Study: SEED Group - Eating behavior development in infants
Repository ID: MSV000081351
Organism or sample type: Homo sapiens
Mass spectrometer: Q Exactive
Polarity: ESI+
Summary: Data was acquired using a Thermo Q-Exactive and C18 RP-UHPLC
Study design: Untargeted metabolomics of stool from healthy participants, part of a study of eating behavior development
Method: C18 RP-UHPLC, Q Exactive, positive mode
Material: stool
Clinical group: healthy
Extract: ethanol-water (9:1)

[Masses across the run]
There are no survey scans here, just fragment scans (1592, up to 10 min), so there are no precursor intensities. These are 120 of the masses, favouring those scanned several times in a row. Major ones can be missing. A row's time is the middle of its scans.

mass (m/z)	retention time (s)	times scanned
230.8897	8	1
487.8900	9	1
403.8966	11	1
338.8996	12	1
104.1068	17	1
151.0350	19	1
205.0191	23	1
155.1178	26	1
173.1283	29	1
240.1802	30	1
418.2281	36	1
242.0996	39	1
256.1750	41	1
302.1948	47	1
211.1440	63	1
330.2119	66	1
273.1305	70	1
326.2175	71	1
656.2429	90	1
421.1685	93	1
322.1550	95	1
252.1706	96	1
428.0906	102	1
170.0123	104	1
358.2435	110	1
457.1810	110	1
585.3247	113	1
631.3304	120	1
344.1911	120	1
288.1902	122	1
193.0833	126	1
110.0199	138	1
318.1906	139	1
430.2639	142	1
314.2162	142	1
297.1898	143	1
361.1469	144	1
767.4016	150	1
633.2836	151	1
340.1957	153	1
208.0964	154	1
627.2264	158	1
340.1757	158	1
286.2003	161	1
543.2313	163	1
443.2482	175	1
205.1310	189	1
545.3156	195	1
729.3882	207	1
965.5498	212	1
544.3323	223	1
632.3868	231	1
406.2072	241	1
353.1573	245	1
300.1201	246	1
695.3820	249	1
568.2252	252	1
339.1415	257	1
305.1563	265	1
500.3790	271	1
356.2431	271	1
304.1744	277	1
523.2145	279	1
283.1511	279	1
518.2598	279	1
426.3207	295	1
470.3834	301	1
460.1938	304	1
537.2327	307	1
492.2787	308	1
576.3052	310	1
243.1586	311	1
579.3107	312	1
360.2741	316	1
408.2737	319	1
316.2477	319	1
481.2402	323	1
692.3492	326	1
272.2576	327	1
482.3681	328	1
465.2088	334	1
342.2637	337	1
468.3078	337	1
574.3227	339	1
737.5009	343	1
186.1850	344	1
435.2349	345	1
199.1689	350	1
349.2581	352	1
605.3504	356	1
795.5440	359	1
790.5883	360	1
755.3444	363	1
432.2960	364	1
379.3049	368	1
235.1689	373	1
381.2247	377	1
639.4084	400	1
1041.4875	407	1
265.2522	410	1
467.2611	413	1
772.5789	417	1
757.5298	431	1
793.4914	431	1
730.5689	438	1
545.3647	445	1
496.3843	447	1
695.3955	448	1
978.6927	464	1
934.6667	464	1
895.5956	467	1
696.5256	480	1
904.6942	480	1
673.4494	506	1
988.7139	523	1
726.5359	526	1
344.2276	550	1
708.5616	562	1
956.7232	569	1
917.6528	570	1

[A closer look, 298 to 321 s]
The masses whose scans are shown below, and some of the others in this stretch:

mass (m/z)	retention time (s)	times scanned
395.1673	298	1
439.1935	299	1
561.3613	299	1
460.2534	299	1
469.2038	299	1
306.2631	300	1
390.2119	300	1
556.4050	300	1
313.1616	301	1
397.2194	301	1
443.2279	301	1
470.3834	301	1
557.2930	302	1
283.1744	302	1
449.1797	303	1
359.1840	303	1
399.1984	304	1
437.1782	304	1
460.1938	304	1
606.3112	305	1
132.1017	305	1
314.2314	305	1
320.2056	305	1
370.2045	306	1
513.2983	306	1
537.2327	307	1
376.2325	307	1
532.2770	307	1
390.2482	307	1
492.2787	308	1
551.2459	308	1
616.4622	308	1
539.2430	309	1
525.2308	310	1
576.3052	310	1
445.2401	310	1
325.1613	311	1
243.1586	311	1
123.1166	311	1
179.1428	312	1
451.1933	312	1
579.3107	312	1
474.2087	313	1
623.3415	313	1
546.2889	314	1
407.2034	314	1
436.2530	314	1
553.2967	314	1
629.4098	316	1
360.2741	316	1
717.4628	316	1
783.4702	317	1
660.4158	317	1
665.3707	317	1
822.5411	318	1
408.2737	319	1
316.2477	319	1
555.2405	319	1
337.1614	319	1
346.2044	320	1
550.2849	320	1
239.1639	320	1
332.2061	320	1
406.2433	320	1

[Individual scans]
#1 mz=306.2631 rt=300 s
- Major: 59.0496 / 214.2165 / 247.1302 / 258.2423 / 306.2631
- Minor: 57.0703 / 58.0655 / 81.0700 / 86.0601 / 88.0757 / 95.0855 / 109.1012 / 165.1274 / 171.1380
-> Best ion formula, uncertain: C16H36NO4+. This scan alone may not settle the call. Confidence 0.77.
Structure candidates for C16H35NO4 [M+H]+, most likely first:
  3-[decyl(2,3-dihydroxypropyl)amino]propane-1,2-diol, CCCCCCCCCCN(CC(O)CO)CC(O)CO 0.06
  CCCCCCCCCC[N+]([O-])(CCO)CCOCCO (in silico) 0.04
  something else 0.90
Fragment ions:
  306.2631 precursor
  258.2423 C15H32NO2+ (loss of CH4O2)
  214.2165 C13H28NO+ (loss of C3H8O3)
  165.1274 C11H17O+
  109.1012 C8H13+
  95.0855 C7H11+
  88.0757 C4H10NO+
  86.0601 C4H8NO+
  81.0700 C6H9+
  59.0496 C3H7O+
  58.0655 C3H8N+
  57.0703 C4H9+

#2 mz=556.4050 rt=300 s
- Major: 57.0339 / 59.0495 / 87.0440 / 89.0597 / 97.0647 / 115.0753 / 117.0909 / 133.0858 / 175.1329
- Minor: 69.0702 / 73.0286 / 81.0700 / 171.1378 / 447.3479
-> Likely formula C27H54O10 ([M+NH4]+, ion C27H58NO10+). Confidence 0.90.
Structure candidates for C27H54O10 [M+NH4]+, most likely first:
  CC(O)COC(C)COC(C)COC(C)COC(C)COC(C)COC(C)COC(C)COCC1CO1 (in silico) 0.11
  CC(CO)OCC(C)OCC(C)OCC(C)OCC(C)OCC(C)OCC(C)OCC(C)OCC1CO1 (in silico) 0.03
  something else 0.86
Fragment ions:
  175.1329 C9H19O3+
  171.1378 C10H19O2+
  117.0909 C6H13O2+
  115.0753 C6H11O2+
  97.0647 C6H9O+
  89.0597 C4H9O2+
  87.0440 C4H7O2+
  81.0700 C6H9+
  73.0286 C3H5O2+
  69.0702 C5H9+
  59.0495 C3H7O+
  57.0339 C3H5O+

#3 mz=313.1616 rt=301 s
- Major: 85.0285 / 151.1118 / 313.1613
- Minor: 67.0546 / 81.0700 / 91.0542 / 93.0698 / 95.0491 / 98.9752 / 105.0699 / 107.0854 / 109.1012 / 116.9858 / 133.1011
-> Best ion formula, uncertain: C14H26NaO6+. Confidence 0.59.
Fragment ions:
  313.1613 precursor
  151.1118 C10H15O+
  109.1012 C8H13+
  107.0854 C8H11+
  105.0699 C8H9+
  95.0491 C6H7O+
  93.0698 C7H9+
  91.0542 C7H7+
  85.0285 C4H5O2+
  81.0700 C6H9+
  67.0546 C5H7+

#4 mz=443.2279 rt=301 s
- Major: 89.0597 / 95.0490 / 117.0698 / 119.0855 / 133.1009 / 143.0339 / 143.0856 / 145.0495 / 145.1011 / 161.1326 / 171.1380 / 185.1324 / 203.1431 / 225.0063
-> Likely formula C22H34O9 ([M+H]+, ion C22H35O9+). Confidence 0.84.
Fragment ions:
  203.1431 C14H19O+
  185.1324 C14H17+
  171.1380 C10H19O2+
  161.1326 C12H17+
  145.1011 C11H13+
  145.0495 C6H9O4+
  143.0856 C11H11+
  143.0339 C6H7O4+
  119.0855 C9H11+
  117.0698 C9H9+
  95.0490 C6H7O+
  89.0597 C4H9O2+

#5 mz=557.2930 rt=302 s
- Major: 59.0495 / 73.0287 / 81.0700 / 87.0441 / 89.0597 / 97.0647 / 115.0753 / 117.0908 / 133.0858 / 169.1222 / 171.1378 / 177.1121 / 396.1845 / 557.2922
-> Best ion formula, uncertain: C26H46NaO11+. This ion alone may not settle the call. Confidence 0.64.
Fragment ions:
  557.2922 precursor
  177.1121 C8H17O4+
  171.1378 C10H19O2+
  169.1222 C10H17O2+
  117.0908 C6H13O2+
  115.0753 C6H11O2+
  97.0647 C6H9O+
  89.0597 C4H9O2+
  87.0441 C4H7O2+
  81.0700 C6H9+
  73.0287 C3H5O2+
  59.0495 C3H7O+

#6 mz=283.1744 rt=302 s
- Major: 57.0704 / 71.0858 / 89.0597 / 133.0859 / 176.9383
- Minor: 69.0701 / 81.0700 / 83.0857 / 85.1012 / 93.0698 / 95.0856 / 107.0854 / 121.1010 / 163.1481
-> [M+H]+ of C12H26O7, probably Hexaethylene glycol, OCCOCCOCCOCCOCCOCCO. Confidence 0.79.
Structure candidates for C12H26O7 [M+H]+, most likely first:
  Hexaethylene glycol, OCCOCCOCCOCCOCCOCCO 0.79
  something else 0.21
Fragment ions:
  121.1010 C9H13+
  107.0854 C8H11+
  95.0856 C7H11+
  93.0698 C7H9+
  89.0597 C4H9O2+
  85.1012 C6H13+
  83.0857 C6H11+
  81.0700 C6H9+
  71.0858 C5H11+
  69.0701 C5H9+
  57.0704 C4H9+

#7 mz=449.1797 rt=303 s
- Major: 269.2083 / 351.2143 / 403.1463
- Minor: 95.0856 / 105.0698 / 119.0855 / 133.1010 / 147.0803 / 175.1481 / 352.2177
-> Low-mass fragments fit 119.0855 C9H11+, 105.0698 C8H9+, 95.0856 C7H11+. No confident formula. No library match.

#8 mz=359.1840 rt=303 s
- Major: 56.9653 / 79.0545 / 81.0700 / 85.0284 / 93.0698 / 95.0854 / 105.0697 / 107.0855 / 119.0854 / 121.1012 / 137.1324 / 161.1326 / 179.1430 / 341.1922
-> Best ion formula, uncertain: C19H28NaO5+. This scan alone may not settle the call. Confidence 0.56.
Fragment ions:
  179.1430 C12H19O+
  161.1326 C12H17+
  137.1324 C10H17+
  121.1012 C9H13+
  119.0854 C9H11+
  107.0855 C8H11+
  105.0697 C8H9+
  95.0854 C7H11+
  93.0698 C7H9+
  85.0284 C4H5O2+
  81.0700 C6H9+
  79.0545 C6H7+

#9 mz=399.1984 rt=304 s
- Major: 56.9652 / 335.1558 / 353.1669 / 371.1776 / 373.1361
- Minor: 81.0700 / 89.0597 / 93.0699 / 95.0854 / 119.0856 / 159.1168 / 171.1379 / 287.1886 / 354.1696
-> Low-mass fragments fit 171.1379 C10H19O2+, 159.1168 C12H15+, 119.0856 C9H11+, 95.0854 C7H11+, 93.0699 C7H9+, 89.0597 C4H9O2+, 81.0700 C6H9+. No confident formula. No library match.

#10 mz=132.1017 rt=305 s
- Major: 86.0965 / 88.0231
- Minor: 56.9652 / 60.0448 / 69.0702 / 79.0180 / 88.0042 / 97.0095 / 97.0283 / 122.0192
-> Tentatively Leucine, CC(C)CC(N)C(=O)O or a related isomer (C6H13NO2, [M+H]+). Confidence 0.50.
Fragment ions:
  86.0965 C5H12N+ (loss of CH2O2)
  69.0702 C5H9+ (loss of CH5NO2)
  60.0448 C2H6NO+ (loss of C4H8O)

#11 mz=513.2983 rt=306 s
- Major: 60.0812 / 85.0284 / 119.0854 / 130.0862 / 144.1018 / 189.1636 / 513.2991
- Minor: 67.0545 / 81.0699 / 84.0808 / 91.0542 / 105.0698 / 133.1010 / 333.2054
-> Candidate ion formulas, none certain: C26H45N2O6S+, score 0.55. If C26H45N2O6S+: peaks explained: 333.2054 C20H29O4+, 189.1636 C14H21+, 144.1018 C7H14NO2+, 130.0862 C6H12NO2+, 119.0854 C9H11+, 105.0698 C8H9+, 91.0542 C7H7+, 85.0284 C4H5O2+, 84.0808 C5H10N+, 81.0699 C6H9+, 67.0545 C5H7+, 60.0812 C3H10N+. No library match.

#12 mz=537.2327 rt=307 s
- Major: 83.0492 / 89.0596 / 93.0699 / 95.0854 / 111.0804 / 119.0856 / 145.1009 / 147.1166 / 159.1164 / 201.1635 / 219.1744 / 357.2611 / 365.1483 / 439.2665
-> Best ion formula, uncertain: C22H42NaO11S+. This scan alone may not settle the call. Confidence 0.73.
Structure candidates for C22H42O11S [M+Na]+, most likely first:
  CCCCCCCCCCOCCOCCOCCOCCOC(=O)CC(C(=O)O)S(=O)(=O)O (in silico) 0.06
  CCCCCCCCCCOCCOCCOCCOCCOC(=O)C(CC(=O)O)S(=O)(=O)O (in silico) 0.04
  O=C(CC(C(=O)O)S(=O)(=O)O)OCCCCCCCCCCCCOCCOCCOCCO 0.03
  something else 0.87
Fragment ions:
  439.2665 C22H40NaO7+ (loss of H2O4S)
  357.2611 C18H38NaO5+
  219.1744 C15H23O+
  201.1635 C15H21+
  159.1164 C12H15+
  147.1166 C11H15+
  145.1009 C11H13+
  119.0856 C9H11+
  111.0804 C7H11O+
  95.0854 C7H11+
  93.0699 C7H9+
  89.0596 C4H9O2+
  83.0492 C5H7O+

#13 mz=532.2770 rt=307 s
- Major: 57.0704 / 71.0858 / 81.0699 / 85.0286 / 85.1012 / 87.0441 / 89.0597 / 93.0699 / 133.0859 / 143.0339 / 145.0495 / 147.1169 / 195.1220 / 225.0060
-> Likely formula C22H42O11S ([M+NH4]+, ion C22H46NO11S+). Confidence 0.88. Class: Fatty Acyls.
Fragment ions:
  225.0060 C6H9O7S+
  195.1220 C8H19O5+
  147.1169 C11H15+
  145.0495 C6H9O4+
  143.0339 C6H7O4+
  93.0699 C7H9+
  89.0597 C4H9O2+
  87.0441 C4H7O2+
  85.1012 C6H13+
  85.0286 C4H5O2+
  81.0699 C6H9+
  71.0858 C5H11+
  57.0704 C4H9+

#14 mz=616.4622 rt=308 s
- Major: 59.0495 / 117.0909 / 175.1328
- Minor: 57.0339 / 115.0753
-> [M+NH4]+ of C30H62O11, probably PPG (10), CC(O)COC(C)COC(C)COC(C)COC(C)COC(C)COC(C)COC(C)COC(C)COC(C)CO. Confidence 0.81. Class: Organooxygen compounds.
Structure candidates for C30H62O11 [M+NH4]+, most likely first:
  PPG (10), CC(O)COC(C)COC(C)COC(C)COC(C)COC(C)COC(C)COC(C)COC(C)COC(C)CO 0.81
  CC(O)COC(C)COC(C)COC(C)COC(C)COCC(C)OCC(C)OCC(C)OCC(C)OCC(C)O 0.06
  something else 0.13
Fragment ions:
  175.1328 C9H19O3+
  117.0909 C6H13O2+
  115.0753 C6H11O2+
  59.0495 C3H7O+
  57.0339 C3H5O+

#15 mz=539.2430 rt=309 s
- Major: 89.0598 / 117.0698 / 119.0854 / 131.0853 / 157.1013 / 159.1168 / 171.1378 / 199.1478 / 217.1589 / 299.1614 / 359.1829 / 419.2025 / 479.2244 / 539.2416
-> Low-mass fragments fit 171.1378 C10H19O2+, 159.1168 C12H15+, 157.1013 C12H13+, 131.0853 C10H11+, 119.0854 C9H11+, 117.0698 C9H9+, 89.0598 C4H9O2+. Often a marker: 89.0598 (polyethylene glycol unit); isomers are possible. No confident formula. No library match.

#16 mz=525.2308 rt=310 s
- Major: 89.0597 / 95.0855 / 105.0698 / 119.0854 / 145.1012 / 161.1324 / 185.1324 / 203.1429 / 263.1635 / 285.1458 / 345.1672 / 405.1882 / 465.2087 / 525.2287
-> Likely formula C24H38O11 ([M+Na]+, ion C24H38NaO11+). Confidence 0.76.
Fragment ions:
  525.2287 precursor
  465.2087 C22H34NaO9+ (loss of C2H4O2)
  405.1882 C20H30NaO7+
  345.1672 C18H26NaO5+
  285.1458 C16H22NaO3+
  263.1635 C16H23O3+
  203.1429 C14H19O+
  185.1324 C14H17+
  161.1324 C12H17+
  145.1012 C11H13+
  119.0854 C9H11+
  105.0698 C8H9+
  95.0855 C7H11+
  89.0597 C4H9O2+

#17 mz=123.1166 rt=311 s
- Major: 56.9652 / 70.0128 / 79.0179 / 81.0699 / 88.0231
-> Best ion formula, uncertain: C9H15+. Much of the strong signal is not assigned to this ion.

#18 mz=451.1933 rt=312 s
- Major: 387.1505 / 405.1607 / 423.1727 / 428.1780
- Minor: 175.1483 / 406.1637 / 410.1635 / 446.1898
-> Best ion formula, uncertain: C21H32NaO9+. This ion alone may not settle the call. Much of the strong signal is not assigned to this ion.

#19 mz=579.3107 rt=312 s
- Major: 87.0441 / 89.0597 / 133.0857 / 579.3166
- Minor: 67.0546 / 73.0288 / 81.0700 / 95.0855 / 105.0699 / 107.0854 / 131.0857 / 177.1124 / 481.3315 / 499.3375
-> Low-mass fragments fit 131.0857 C10H11+, 107.0854 C8H11+, 105.0699 C8H9+, 95.0855 C7H11+, 89.0597 C4H9O2+, 87.0441 C4H7O2+, 81.0700 C6H9+, 73.0288 C3H5O2+, 67.0546 C5H7+. Often a marker: 89.0597 (polyethylene glycol unit); isomers are possible. Candidate ion formulas, none certain: C26H47N2O12+, score 0.23. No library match.

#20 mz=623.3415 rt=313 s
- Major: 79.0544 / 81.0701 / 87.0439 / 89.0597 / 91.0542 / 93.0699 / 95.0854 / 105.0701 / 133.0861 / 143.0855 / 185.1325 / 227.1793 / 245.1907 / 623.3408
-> Candidate ion formulas, none certain: C33H51O11+, score 0.75. If right, neutral C33H50O11, [M+H]+. If C33H51O11+: assigned ions: 245.1907 C17H25O+, 227.1793 C17H23+, 185.1325 C14H17+, 143.0855 C11H11+, 105.0701 C8H9+, 95.0854 C7H11+, 93.0699 C7H9+, 91.0542 C7H7+, 89.0597 C4H9O2+, 87.0439 C4H7O2+, 81.0701 C6H9+, 79.0544 C6H7+. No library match.

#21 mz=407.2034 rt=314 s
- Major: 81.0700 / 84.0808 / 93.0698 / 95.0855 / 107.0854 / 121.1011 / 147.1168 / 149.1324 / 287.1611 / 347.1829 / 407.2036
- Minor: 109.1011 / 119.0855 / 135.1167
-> Losses from the precursor: C2H4O2 to 347.1829. Low-mass fragments fit 149.1324 C11H17+, 147.1168 C11H15+, 135.1167 C10H15+, 121.1011 C9H13+, 119.0855 C9H11+, 109.1011 C8H13+, 107.0854 C8H11+, 95.0855 C7H11+, 93.0698 C7H9+, 84.0808 C5H10N+, 81.0700 C6H9+. Often a marker: 84.0808 (lysine or pipecolate immonium); isomers are possible. No confident formula. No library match.

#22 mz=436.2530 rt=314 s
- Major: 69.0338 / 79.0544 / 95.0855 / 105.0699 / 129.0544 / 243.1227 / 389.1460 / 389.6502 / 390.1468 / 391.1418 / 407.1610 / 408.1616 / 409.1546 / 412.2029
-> Best ion formula, uncertain: C20H38NO9+. This ion alone may not settle the call. Much of the strong signal is not assigned to this ion.

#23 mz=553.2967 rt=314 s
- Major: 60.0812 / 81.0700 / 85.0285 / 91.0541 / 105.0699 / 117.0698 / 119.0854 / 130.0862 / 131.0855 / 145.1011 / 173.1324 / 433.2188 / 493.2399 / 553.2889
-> Low-mass fragments fit 173.1324 C13H17+, 145.1011 C11H13+, 131.0855 C10H11+, 130.0862 C6H12NO2+, 119.0854 C9H11+, 117.0698 C9H9+, 105.0699 C8H9+, 91.0541 C7H7+, 85.0285 C4H5O2+, 81.0700 C6H9+, 60.0812 C3H10N+. Often a marker: 85.0285 (the acylcarnitine marker); isomers are possible. No confident formula. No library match.

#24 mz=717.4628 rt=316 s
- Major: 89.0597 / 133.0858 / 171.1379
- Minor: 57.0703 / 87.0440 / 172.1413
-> [M+H]+ of C34H68O15, probably CCCCCCCC(=O)OCCOCCOCCOCCOCCOCCOCCOCCOCCOCCOCCOCCOCCO. Confidence 0.74.
Structure candidates for C34H68O15 [M+H]+, most likely first:
  CCCCCCCC(=O)OCCOCCOCCOCCOCCOCCOCCOCCOCCOCCOCCOCCOCCO 0.74
  something else 0.26
Fragment ions:
  171.1379 C10H19O2+
  89.0597 C4H9O2+
  87.0440 C4H7O2+
  57.0703 C4H9+

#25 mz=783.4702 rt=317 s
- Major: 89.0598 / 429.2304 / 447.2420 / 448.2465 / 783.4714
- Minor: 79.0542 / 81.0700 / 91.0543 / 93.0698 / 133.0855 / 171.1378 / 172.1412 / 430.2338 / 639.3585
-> Tentatively CCCCCCCC(=O)OCCOCCOCCOCCOCCOCCOCCOCCOCCOCCOCCOCCOCCOCCO (C36H72O16, [M+Na]+). Confidence 0.63. Class: Fatty Acyls. This ion alone may not settle the call.
Fragment ions:
  783.4714 precursor
  639.3585 C28H56NaO14+
  447.2420 C18H39O12+
  171.1378 C10H19O2+
  93.0698 C7H9+
  91.0543 C7H7+
  89.0598 C4H9O2+
  81.0700 C6H9+
  79.0542 C6H7+

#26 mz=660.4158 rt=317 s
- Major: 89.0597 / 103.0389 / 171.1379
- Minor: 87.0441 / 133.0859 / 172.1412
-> [M+NH4]+ of C30H58O14, probably CCCCCCCC(=O)OCCOCCOCCOCCOCCOCCOCCOCCOCCOCCOCC(=O)O. Confidence 0.72. Class: Carboxylic acids and derivatives.
Structure candidates for C30H58O14 [M+NH4]+, most likely first:
  CCCCCCCC(=O)OCCOCCOCCOCCOCCOCCOCCOCCOCCOCCOCC(=O)O 0.72
  something else 0.28
Fragment ions:
  171.1379 C10H19O2+
  103.0389 C4H7O3+
  89.0597 C4H9O2+
  87.0441 C4H7O2+

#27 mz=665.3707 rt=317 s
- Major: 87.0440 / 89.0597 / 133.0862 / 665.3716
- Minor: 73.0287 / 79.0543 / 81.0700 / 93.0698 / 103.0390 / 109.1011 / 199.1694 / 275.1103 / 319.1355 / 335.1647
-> Appears at about the same time as scan 26, and the two masses fit one molecule, C30H58O14, as [M+NH4]+ there and [M+Na]+ here. That would make the ion C30H58NaO14+.
Structure candidates for C30H58O14 [M+Na]+, most likely first:
  CCCCCCCC(=O)OCCOCCOCCOCCOCCOCCOCCOCCOCCOCCOCC(=O)O 0.26
  CCCCC(CC)C(=O)OCCOCCOCCOCCOCCOCCOCCOCCOCCOCCOCC(=O)O 0.08
  something else 0.66
Fragment ions:
  665.3716 precursor
  335.1647 C22H23O3+
  319.1355 C12H24NaO8+
  275.1103 C10H20NaO7+
  199.1694 C12H23O2+
  109.1011 C8H13+
  103.0390 C4H7O3+
  93.0698 C7H9+
  89.0597 C4H9O2+
  87.0440 C4H7O2+
  81.0700 C6H9+
  79.0543 C6H7+
  73.0287 C3H5O2+

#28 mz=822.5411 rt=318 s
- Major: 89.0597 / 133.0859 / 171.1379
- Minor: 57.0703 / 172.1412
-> [M+NH4]+ of C38H76O17, probably CCCCCCCC(=O)OCCOCCOCCOCCOCCOCCOCCOCCOCCOCCOCCOCCOCCOCCOCCO. Confidence 0.73. Class: Fatty Acyls.
Structure candidates for C38H76O17 [M+NH4]+, most likely first:
  CCCCCCCC(=O)OCCOCCOCCOCCOCCOCCOCCOCCOCCOCCOCCOCCOCCOCCOCCO 0.73
  CCCCC(CC)C(=O)OCCOCCOCCOCCOCCOCCOCCOCCOCCOCCOCCOCCOCCOCCOCCO 0.04
  something else 0.23
Fragment ions:
  171.1379 C10H19O2+
  89.0597 C4H9O2+
  57.0703 C4H9+

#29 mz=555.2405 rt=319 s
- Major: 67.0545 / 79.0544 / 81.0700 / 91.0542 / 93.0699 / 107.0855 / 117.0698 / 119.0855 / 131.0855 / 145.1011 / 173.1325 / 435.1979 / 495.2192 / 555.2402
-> Likely formula C25H40O12 ([M+Na]+, ion C25H40NaO12+). This ion alone may not settle the call. Confidence 0.73.
Fragment ions:
  555.2402 precursor
  495.2192 C23H36NaO10+ (loss of C2H4O2)
  435.1979 C21H32NaO8+
  173.1325 C13H17+
  145.1011 C11H13+
  131.0855 C10H11+
  119.0855 C9H11+
  117.0698 C9H9+
  107.0855 C8H11+
  93.0699 C7H9+
  91.0542 C7H7+
  81.0700 C6H9+
  79.0544 C6H7+
  67.0545 C5H7+

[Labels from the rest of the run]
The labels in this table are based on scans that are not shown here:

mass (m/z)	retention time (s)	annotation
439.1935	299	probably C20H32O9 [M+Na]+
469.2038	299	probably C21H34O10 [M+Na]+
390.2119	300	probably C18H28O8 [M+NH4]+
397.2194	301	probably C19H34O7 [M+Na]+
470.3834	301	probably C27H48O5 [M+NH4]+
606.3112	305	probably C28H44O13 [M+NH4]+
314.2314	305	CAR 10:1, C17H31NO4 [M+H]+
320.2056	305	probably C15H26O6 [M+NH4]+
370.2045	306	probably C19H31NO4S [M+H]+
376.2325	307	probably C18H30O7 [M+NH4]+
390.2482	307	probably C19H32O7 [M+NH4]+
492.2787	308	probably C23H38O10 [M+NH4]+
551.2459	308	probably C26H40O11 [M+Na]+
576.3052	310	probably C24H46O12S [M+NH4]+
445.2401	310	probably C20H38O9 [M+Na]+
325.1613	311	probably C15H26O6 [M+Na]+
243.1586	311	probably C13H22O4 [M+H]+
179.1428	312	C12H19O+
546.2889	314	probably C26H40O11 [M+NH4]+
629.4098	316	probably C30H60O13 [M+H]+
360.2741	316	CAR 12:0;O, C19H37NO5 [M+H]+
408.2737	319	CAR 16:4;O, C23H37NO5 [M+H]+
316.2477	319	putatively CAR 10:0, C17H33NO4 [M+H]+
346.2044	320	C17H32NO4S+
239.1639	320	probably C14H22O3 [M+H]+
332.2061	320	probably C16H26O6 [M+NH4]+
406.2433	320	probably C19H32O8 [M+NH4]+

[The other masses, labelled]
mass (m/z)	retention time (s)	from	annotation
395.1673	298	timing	probably [M+Na]+ of the molecule that gives 390.2119 (C18H28O8)
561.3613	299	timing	probably [M+Na]+ of the molecule that gives 556.4050 (C27H54O10)
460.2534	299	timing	probably [M+NH4]+ of the molecule that gives 443.2279 (C22H34O9)
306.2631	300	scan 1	tentatively C16H36NO4+
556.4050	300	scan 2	probably C27H54O10 [M+NH4]+
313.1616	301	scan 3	tentatively C14H26NaO6+
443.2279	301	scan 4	probably C22H34O9 [M+H]+
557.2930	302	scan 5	tentatively C26H46NaO11+
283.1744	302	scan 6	likely Hexaethylene glycol, C12H26O7 [M+H]+, usually a lab contaminant
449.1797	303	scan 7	no label
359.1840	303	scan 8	tentatively C19H28NaO5+
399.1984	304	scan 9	no label
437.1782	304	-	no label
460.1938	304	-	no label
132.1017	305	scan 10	tentatively Leucine or an isomer, C6H13NO2 [M+H]+
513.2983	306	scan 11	no label
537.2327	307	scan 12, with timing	probably [M+Na]+ of the molecule that gives 532.2770 (C22H42O11S)
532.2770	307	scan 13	probably C22H42O11S [M+NH4]+
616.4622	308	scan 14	likely PPG (10), C30H62O11 [M+NH4]+, usually a lab contaminant
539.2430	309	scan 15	no label
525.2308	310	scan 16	probably C24H38O11 [M+Na]+
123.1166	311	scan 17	tentatively C9H15+ (the spectrum may be mixed)
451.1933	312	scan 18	tentatively C21H32NaO9+ (the spectrum may be mixed)
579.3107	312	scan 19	no label
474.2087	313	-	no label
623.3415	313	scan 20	no label
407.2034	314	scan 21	no label
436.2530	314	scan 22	tentatively C20H38NO9+ (the spectrum may be mixed)
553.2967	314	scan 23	no label
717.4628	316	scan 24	likely CCCCCCCC(=O)OCCOCCOCCOCCOCCOCCOCCOCCOCCOCCOCCOCCOCCO, C34H68O15 [M+H]+, usually a lab contaminant
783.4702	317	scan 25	tentatively CCCCCCCC(=O)OCCOCCOCCOCCOCCOCCOCCOCCOCCOCCOCCOCCOCCOCCO, C36H72O16 [M+Na]+, usually a lab contaminant
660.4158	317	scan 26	likely CCCCCCCC(=O)OCCOCCOCCOCCOCCOCCOCCOCCOCCOCCOCC(=O)O, C30H58O14 [M+NH4]+, usually a lab contaminant
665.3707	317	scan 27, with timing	probably [M+Na]+ of the molecule that gives 660.4158 (C30H58O14), usually a lab contaminant
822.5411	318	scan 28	likely CCCCCCCC(=O)OCCOCCOCCOCCOCCOCCOCCOCCOCCOCCOCCOCCOCCOCCOCCO, C38H76O17 [M+NH4]+, usually a lab contaminant
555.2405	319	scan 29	probably C25H40O12 [M+Na]+
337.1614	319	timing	probably [M+Na]+ of the molecule that gives 332.2061 (C16H26O6)
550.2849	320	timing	probably [M+NH4]+ of the molecule that gives 555.2405 (C25H40O12)

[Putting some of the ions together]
- At 300 s, 2 masses probably come from one molecule, C18H28O8: 390.2119 [M+NH4]+ and 395.1673 [M+Na]+.
- At 300 s, 2 masses probably come from one molecule, C27H54O10: 556.4050 [M+NH4]+ and 561.3613 [M+Na]+.
- At 301 s, 2 masses probably come from one molecule, C22H34O9: 443.2279 [M+H]+ and 460.2534 [M+NH4]+.
- At 307 s, 2 masses probably come from one molecule, C22H42O11S: 532.2770 [M+NH4]+ and 537.2327 [M+Na]+.
- At 317 s, 2 masses probably come from one molecule, likely CCCCCCCC(=O)OCCOCCOCCOCCOCCOCCOCCOCCOCCOCCOCC(=O)O (C30H58O14), usually a lab contaminant: 660.4158 [M+NH4]+ and 665.3707 [M+Na]+.
- At 319 s, 2 masses probably come from one molecule, C25H40O12: 555.2405 [M+Na]+ and 550.2849 [M+NH4]+.
- At 320 s, 2 masses probably come from one molecule, C16H26O6: 332.2061 [M+NH4]+ and 337.1614 [M+Na]+.